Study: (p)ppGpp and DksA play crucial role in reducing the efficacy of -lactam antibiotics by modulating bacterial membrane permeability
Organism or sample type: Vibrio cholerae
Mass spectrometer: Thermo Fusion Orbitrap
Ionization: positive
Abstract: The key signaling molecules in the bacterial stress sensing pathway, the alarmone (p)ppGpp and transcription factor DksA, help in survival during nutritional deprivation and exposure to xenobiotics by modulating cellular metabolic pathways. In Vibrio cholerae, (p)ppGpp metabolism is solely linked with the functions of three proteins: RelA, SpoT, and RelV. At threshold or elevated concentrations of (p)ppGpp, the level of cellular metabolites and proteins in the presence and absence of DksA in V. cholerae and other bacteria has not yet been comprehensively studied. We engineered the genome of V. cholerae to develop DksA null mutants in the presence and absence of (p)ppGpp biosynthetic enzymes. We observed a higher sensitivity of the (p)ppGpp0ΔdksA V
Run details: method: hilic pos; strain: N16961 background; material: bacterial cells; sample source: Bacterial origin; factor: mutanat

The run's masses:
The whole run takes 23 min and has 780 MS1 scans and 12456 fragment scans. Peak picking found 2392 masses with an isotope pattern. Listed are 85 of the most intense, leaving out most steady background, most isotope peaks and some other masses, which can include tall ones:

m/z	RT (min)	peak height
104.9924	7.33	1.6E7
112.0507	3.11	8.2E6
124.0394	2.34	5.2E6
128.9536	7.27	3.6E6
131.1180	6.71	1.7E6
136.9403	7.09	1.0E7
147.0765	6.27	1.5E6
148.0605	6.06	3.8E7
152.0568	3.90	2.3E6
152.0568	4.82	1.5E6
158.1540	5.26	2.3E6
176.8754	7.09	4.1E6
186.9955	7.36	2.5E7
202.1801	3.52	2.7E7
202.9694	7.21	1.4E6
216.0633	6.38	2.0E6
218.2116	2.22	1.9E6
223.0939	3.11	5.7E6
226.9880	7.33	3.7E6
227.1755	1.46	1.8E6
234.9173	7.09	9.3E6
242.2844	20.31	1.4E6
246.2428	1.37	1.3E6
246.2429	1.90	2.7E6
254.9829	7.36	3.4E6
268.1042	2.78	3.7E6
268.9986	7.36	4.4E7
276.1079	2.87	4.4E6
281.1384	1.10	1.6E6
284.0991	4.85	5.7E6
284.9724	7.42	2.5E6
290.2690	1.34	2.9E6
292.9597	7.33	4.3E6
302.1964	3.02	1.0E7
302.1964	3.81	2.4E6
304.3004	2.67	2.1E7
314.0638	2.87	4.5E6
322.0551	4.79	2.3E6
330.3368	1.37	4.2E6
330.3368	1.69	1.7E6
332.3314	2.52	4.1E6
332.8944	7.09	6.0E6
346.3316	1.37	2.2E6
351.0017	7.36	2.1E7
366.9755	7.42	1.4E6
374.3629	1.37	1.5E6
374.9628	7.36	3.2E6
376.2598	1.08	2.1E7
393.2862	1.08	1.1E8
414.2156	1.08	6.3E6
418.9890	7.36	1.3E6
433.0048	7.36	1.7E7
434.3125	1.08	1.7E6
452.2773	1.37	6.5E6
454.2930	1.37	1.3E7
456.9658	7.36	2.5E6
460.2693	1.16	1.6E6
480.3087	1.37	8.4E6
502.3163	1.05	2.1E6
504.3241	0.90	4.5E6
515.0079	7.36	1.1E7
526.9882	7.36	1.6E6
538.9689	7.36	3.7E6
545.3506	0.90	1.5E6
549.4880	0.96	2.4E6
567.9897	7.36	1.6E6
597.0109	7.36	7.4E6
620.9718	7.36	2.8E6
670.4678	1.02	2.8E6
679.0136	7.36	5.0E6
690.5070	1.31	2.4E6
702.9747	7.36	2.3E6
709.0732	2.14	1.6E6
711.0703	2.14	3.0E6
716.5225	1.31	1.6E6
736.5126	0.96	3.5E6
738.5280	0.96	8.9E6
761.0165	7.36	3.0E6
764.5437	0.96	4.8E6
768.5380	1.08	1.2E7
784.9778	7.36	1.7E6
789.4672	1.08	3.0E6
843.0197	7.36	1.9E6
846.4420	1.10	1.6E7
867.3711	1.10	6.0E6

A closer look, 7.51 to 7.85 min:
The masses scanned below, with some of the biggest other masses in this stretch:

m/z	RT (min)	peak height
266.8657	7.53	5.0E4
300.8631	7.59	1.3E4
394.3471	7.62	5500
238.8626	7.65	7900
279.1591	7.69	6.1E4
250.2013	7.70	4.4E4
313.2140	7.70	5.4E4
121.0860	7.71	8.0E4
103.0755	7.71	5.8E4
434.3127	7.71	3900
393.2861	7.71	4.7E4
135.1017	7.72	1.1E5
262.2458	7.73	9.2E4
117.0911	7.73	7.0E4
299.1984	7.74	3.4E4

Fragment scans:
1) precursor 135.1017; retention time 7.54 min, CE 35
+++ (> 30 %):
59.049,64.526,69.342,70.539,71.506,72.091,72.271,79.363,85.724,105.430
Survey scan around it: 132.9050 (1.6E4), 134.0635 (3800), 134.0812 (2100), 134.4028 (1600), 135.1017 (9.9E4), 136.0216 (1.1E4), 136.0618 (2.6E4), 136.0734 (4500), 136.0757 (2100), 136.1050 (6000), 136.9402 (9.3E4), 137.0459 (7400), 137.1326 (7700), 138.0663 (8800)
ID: Ion formula C6H15O3+; adduct and structure open. A better scan would help confirm this. Much of the strong signal is not assigned to this ion.

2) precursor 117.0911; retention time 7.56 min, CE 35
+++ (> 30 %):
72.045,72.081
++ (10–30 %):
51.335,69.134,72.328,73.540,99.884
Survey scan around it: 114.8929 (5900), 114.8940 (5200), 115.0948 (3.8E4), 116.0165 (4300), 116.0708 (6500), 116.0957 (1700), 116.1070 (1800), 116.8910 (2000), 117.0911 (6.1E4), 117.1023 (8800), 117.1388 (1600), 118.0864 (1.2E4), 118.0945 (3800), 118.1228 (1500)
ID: Ion formula C6H13O2+; adduct and structure open. Possibly formed in the source. Much of the strong signal is not assigned to this ion.

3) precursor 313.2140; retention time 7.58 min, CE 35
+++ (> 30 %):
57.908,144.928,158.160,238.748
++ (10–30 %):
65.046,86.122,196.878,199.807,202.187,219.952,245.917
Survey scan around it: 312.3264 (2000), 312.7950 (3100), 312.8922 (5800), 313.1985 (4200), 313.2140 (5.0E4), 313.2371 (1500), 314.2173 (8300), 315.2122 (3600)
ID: Ion formula C16H34KO3+; adduct and structure open. Another ion of the same compound would help confirm this. Much of the strong signal is not assigned to this ion.

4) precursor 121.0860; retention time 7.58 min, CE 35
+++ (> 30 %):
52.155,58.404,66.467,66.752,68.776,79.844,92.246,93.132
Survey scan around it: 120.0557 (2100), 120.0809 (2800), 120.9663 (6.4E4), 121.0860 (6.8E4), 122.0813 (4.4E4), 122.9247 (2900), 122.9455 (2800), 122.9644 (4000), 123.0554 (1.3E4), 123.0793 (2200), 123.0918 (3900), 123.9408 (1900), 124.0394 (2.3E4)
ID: Ion formula probably C5H13O3+. Another ion of the same compound would help confirm this. Much of the strong signal is not assigned to this ion.

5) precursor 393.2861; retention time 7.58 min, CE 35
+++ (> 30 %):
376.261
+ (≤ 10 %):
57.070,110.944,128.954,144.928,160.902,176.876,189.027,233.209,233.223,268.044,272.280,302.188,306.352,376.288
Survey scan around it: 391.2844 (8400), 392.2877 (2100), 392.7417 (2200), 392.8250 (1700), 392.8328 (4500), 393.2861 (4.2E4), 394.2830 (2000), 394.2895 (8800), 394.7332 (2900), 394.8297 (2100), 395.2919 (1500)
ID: [M+NH4]+ of C21H33N3O3; best candidate, uncertain: CC(C)(C)C(=O)Nc1cc(NC(=O)C(C)(C)C)cc(NC(=O)C(C)(C)C)c1. A better scan would help confirm this.
Fragment ions: 376.261 C21H34N3O3+ (NH3 lost); 233.223 C12H29N2O2+ (C9H8N2O lost); 57.070 C4H9+
Possible structures for C21H33N3O3 [M+NH4]+ (probability): CC(C)(C)C(=O)Nc1cc(NC(=O)C(C)(C)C)cc(NC(=O)C(C)(C)C)c1: 0.55; not listed: 0.45

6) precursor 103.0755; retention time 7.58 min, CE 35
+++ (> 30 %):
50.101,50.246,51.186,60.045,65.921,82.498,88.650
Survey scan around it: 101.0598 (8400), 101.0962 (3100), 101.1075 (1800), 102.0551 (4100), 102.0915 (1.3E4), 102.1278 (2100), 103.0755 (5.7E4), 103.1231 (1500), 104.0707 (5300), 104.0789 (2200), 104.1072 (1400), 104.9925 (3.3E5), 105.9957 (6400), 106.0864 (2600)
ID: Ion formula C5H11O2+; adduct and structure open. A better scan would help confirm this. Much of the strong signal is not assigned to this ion.

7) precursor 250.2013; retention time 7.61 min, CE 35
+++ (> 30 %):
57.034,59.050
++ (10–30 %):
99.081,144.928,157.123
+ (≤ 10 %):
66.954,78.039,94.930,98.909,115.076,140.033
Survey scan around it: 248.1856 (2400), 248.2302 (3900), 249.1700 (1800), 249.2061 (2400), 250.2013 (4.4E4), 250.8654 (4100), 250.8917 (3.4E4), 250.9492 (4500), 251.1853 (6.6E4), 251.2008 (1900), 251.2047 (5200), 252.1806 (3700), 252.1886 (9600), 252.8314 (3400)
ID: C12H28NO4+; most likely C12H24O4 as [M+NH4]+. No structure assigned. Likely class: Organooxygen compounds.
Fragment ions: 157.123 C9H17O2+; 115.076 C6H11O2+; 99.081 C6H11O+; 59.050 C3H7O+ (C9H21NO3 lost); 57.034 C3H5O+
Possible structures for C12H24O4 [M+NH4]+ (probability): C=CCOCC(C)OCC(C)OCC(C)O: 0.25; 2-[2-(2-prop-2-enoxypropoxy)propoxy]propan-1-ol, C=CCOC(C)COC(C)COC(C)CO: 0.10; not listed: 0.65

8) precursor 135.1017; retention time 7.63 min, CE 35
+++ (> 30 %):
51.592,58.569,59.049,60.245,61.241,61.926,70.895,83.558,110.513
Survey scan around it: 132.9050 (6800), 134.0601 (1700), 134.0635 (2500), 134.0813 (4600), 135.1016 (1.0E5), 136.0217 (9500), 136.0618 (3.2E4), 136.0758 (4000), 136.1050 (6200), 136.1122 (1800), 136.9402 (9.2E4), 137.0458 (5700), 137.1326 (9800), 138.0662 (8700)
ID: C6H15O3+; most likely C6H14O3 as [M+H]+. No structure assigned. Much of the strong signal is not assigned to this ion.

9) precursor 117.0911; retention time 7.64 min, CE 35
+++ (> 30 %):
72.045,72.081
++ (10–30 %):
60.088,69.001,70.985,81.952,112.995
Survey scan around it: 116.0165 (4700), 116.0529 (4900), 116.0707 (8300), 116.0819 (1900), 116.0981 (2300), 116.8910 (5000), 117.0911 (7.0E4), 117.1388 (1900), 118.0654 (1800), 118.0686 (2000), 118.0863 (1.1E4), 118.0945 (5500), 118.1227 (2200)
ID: Ion formula probably C6H13O2+. Possibly formed in the source. Much of the strong signal is not assigned to this ion.

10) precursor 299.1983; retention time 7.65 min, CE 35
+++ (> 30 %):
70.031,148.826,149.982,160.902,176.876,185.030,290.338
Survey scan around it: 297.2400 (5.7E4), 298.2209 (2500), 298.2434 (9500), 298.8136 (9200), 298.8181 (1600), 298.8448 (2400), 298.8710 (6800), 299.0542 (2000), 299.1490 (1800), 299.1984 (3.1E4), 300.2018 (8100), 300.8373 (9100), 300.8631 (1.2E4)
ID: Ion formula C15H32KO3+; adduct and structure open. Another ion of the same compound would help confirm this. Much of the strong signal is not assigned to this ion.

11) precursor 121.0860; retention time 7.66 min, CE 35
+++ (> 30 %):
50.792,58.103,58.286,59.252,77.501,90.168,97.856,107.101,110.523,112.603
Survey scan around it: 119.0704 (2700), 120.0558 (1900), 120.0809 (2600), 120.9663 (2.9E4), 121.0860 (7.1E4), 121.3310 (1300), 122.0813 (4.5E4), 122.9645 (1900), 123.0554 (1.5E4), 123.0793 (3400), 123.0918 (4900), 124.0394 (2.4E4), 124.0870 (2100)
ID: Ion formula C5H13O3+; adduct and structure open. A better scan would help confirm this. Much of the strong signal is not assigned to this ion.

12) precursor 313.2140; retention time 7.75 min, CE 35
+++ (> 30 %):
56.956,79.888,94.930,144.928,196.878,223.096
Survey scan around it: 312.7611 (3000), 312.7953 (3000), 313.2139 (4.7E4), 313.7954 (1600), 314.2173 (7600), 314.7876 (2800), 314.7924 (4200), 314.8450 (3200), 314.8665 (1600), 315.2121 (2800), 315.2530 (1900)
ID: Ion formula C16H34KO3+; adduct and structure open. Another ion of the same compound would help confirm this. Much of the strong signal is not assigned to this ion.

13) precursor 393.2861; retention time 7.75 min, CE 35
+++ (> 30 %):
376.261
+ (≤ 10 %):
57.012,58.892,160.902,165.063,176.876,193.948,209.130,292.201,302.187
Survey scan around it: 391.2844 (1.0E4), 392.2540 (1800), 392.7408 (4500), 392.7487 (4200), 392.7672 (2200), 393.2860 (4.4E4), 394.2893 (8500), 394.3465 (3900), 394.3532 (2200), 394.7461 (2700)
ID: [M+NH4]+ of C21H33N3O3; best candidate, uncertain: CC(C)(C)C(=O)Nc1cc(NC(=O)C(C)(C)C)cc(NC(=O)C(C)(C)C)c1. A better scan would help confirm this.
Fragment ions: 376.261 C21H34N3O3+ (NH3 lost); 209.130 C11H17N2O2+ (C10H20N2O lost)
Possible structures for C21H33N3O3 [M+NH4]+ (probability): CC(C)(C)C(=O)Nc1cc(NC(=O)C(C)(C)C)cc(NC(=O)C(C)(C)C)c1: 0.55; not listed: 0.45

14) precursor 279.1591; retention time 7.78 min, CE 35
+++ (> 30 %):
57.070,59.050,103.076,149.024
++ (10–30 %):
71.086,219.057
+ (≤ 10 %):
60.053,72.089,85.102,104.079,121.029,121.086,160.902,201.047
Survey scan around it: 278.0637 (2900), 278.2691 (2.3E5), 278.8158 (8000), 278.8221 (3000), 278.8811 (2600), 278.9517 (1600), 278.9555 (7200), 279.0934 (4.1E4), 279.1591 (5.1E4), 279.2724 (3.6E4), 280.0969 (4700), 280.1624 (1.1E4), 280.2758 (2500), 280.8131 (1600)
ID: C16H23O4+; most likely C16H22O4 as [M+H]+. No structure assigned. The spectrum may be mixed.
Fragment ions: 149.024 C8H5O3+ (C8H18O lost); 121.086 C5H13O3+ (C11H10O lost); 121.029 C7H5O2+ (C9H18O2 lost); 103.076 C5H11O2+ (C11H12O2 lost); 85.102 C6H13+ (C10H10O4 lost); 71.086 C5H11+; 59.050 C3H7O+; 57.070 C4H9+
Possible structures for C16H22O4 [M+H]+ (probability): Octyl hydrogen phthalate, CCCCCCCCOC(=O)c1ccccc1C(=O)O: 0.21; Diisobutyl phthalate, CC(C)COC(=O)c1ccccc1C(=O)OCC(C)C: 0.08; Dibutyl phthalate, CCCCOC(=O)c1ccccc1C(=O)OCCCC: 0.07; not listed: 0.64

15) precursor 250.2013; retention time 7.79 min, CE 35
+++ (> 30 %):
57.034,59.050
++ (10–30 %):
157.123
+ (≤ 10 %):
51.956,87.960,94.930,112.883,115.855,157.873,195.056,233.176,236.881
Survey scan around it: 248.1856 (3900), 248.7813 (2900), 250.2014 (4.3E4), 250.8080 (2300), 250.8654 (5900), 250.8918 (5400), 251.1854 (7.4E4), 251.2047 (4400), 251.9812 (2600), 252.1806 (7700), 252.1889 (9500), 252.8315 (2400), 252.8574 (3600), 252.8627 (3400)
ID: Ion formula probably C12H28NO4+.
Fragment ions: 233.176 C12H25O4+ (NH3 lost); 157.123 C9H17O2+; 59.050 C3H7O+ (C9H21NO3 lost); 57.034 C3H5O+
Possible structures for C12H24O4 [M+NH4]+ (probability): C=CCOCC(C)OCC(C)OCC(C)O: 0.31; 2-[2-(2-prop-2-enoxypropoxy)propoxy]propan-1-ol, C=CCOC(C)COC(C)COC(C)CO: 0.05; not listed: 0.64

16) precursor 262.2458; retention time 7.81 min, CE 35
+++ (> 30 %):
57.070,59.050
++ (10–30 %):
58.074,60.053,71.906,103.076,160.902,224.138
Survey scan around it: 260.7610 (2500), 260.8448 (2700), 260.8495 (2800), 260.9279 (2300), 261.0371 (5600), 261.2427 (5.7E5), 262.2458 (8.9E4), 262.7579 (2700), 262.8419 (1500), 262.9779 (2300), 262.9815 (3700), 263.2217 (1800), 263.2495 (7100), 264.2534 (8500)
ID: C15H33O3+; most likely C15H32O3 as [M+H]+. No structure assigned. What was isolated is the M+1 isotope of that ion.

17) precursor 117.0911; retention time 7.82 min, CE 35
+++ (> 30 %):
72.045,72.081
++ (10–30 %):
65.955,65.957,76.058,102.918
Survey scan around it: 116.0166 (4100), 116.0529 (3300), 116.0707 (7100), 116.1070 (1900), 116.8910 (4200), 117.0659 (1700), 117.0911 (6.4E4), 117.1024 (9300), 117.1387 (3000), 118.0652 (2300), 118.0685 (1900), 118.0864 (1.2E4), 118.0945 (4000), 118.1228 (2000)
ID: C6H13O2+; most likely C6H12O2 as [M+H]+. No structure assigned. Much of the strong signal is not assigned to this ion.

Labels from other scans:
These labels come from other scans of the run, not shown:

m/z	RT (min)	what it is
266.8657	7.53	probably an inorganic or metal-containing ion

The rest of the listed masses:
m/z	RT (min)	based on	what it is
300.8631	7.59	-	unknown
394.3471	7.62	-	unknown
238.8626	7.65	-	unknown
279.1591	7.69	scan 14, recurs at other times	probably C16H22O4 [M+H]+ (the spectrum may be mixed) (perhaps background, or a peak's tail)
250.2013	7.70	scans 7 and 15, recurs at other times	probably C12H24O4 [M+NH4]+ (perhaps background, or a peak's tail)
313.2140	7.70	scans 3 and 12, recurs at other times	probably C16H34KO3+ (the spectrum may be mixed) (perhaps background, or a peak's tail)
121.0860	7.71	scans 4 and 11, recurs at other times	tentatively C5H13O3+ (the spectrum may be mixed) (perhaps background, or a peak's tail)
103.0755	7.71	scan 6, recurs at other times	probably C5H11O2+ (the spectrum may be mixed) (perhaps background, or a peak's tail)
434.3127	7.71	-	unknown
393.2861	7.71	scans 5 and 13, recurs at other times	tentatively CC(C)(C)C(=O)Nc1cc(NC(=O)C(C)(C)C)cc(NC(=O)C(C)(C)C)c1, C21H33N3O3 [M+NH4]+, usually a lab contaminant (perhaps background, or a peak's tail)
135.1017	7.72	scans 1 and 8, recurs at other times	probably C6H14O3 [M+H]+ (the spectrum may be mixed) (perhaps background, or a peak's tail)
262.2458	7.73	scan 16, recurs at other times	perhaps an isotope peak of C15H33O3+ (perhaps background, or a peak's tail)
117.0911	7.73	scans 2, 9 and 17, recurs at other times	probably C6H12O2 [M+H]+ (the spectrum may be mixed) (perhaps background, or a peak's tail)
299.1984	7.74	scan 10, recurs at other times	probably C15H32KO3+ (the spectrum may be mixed) (perhaps background, or a peak's tail)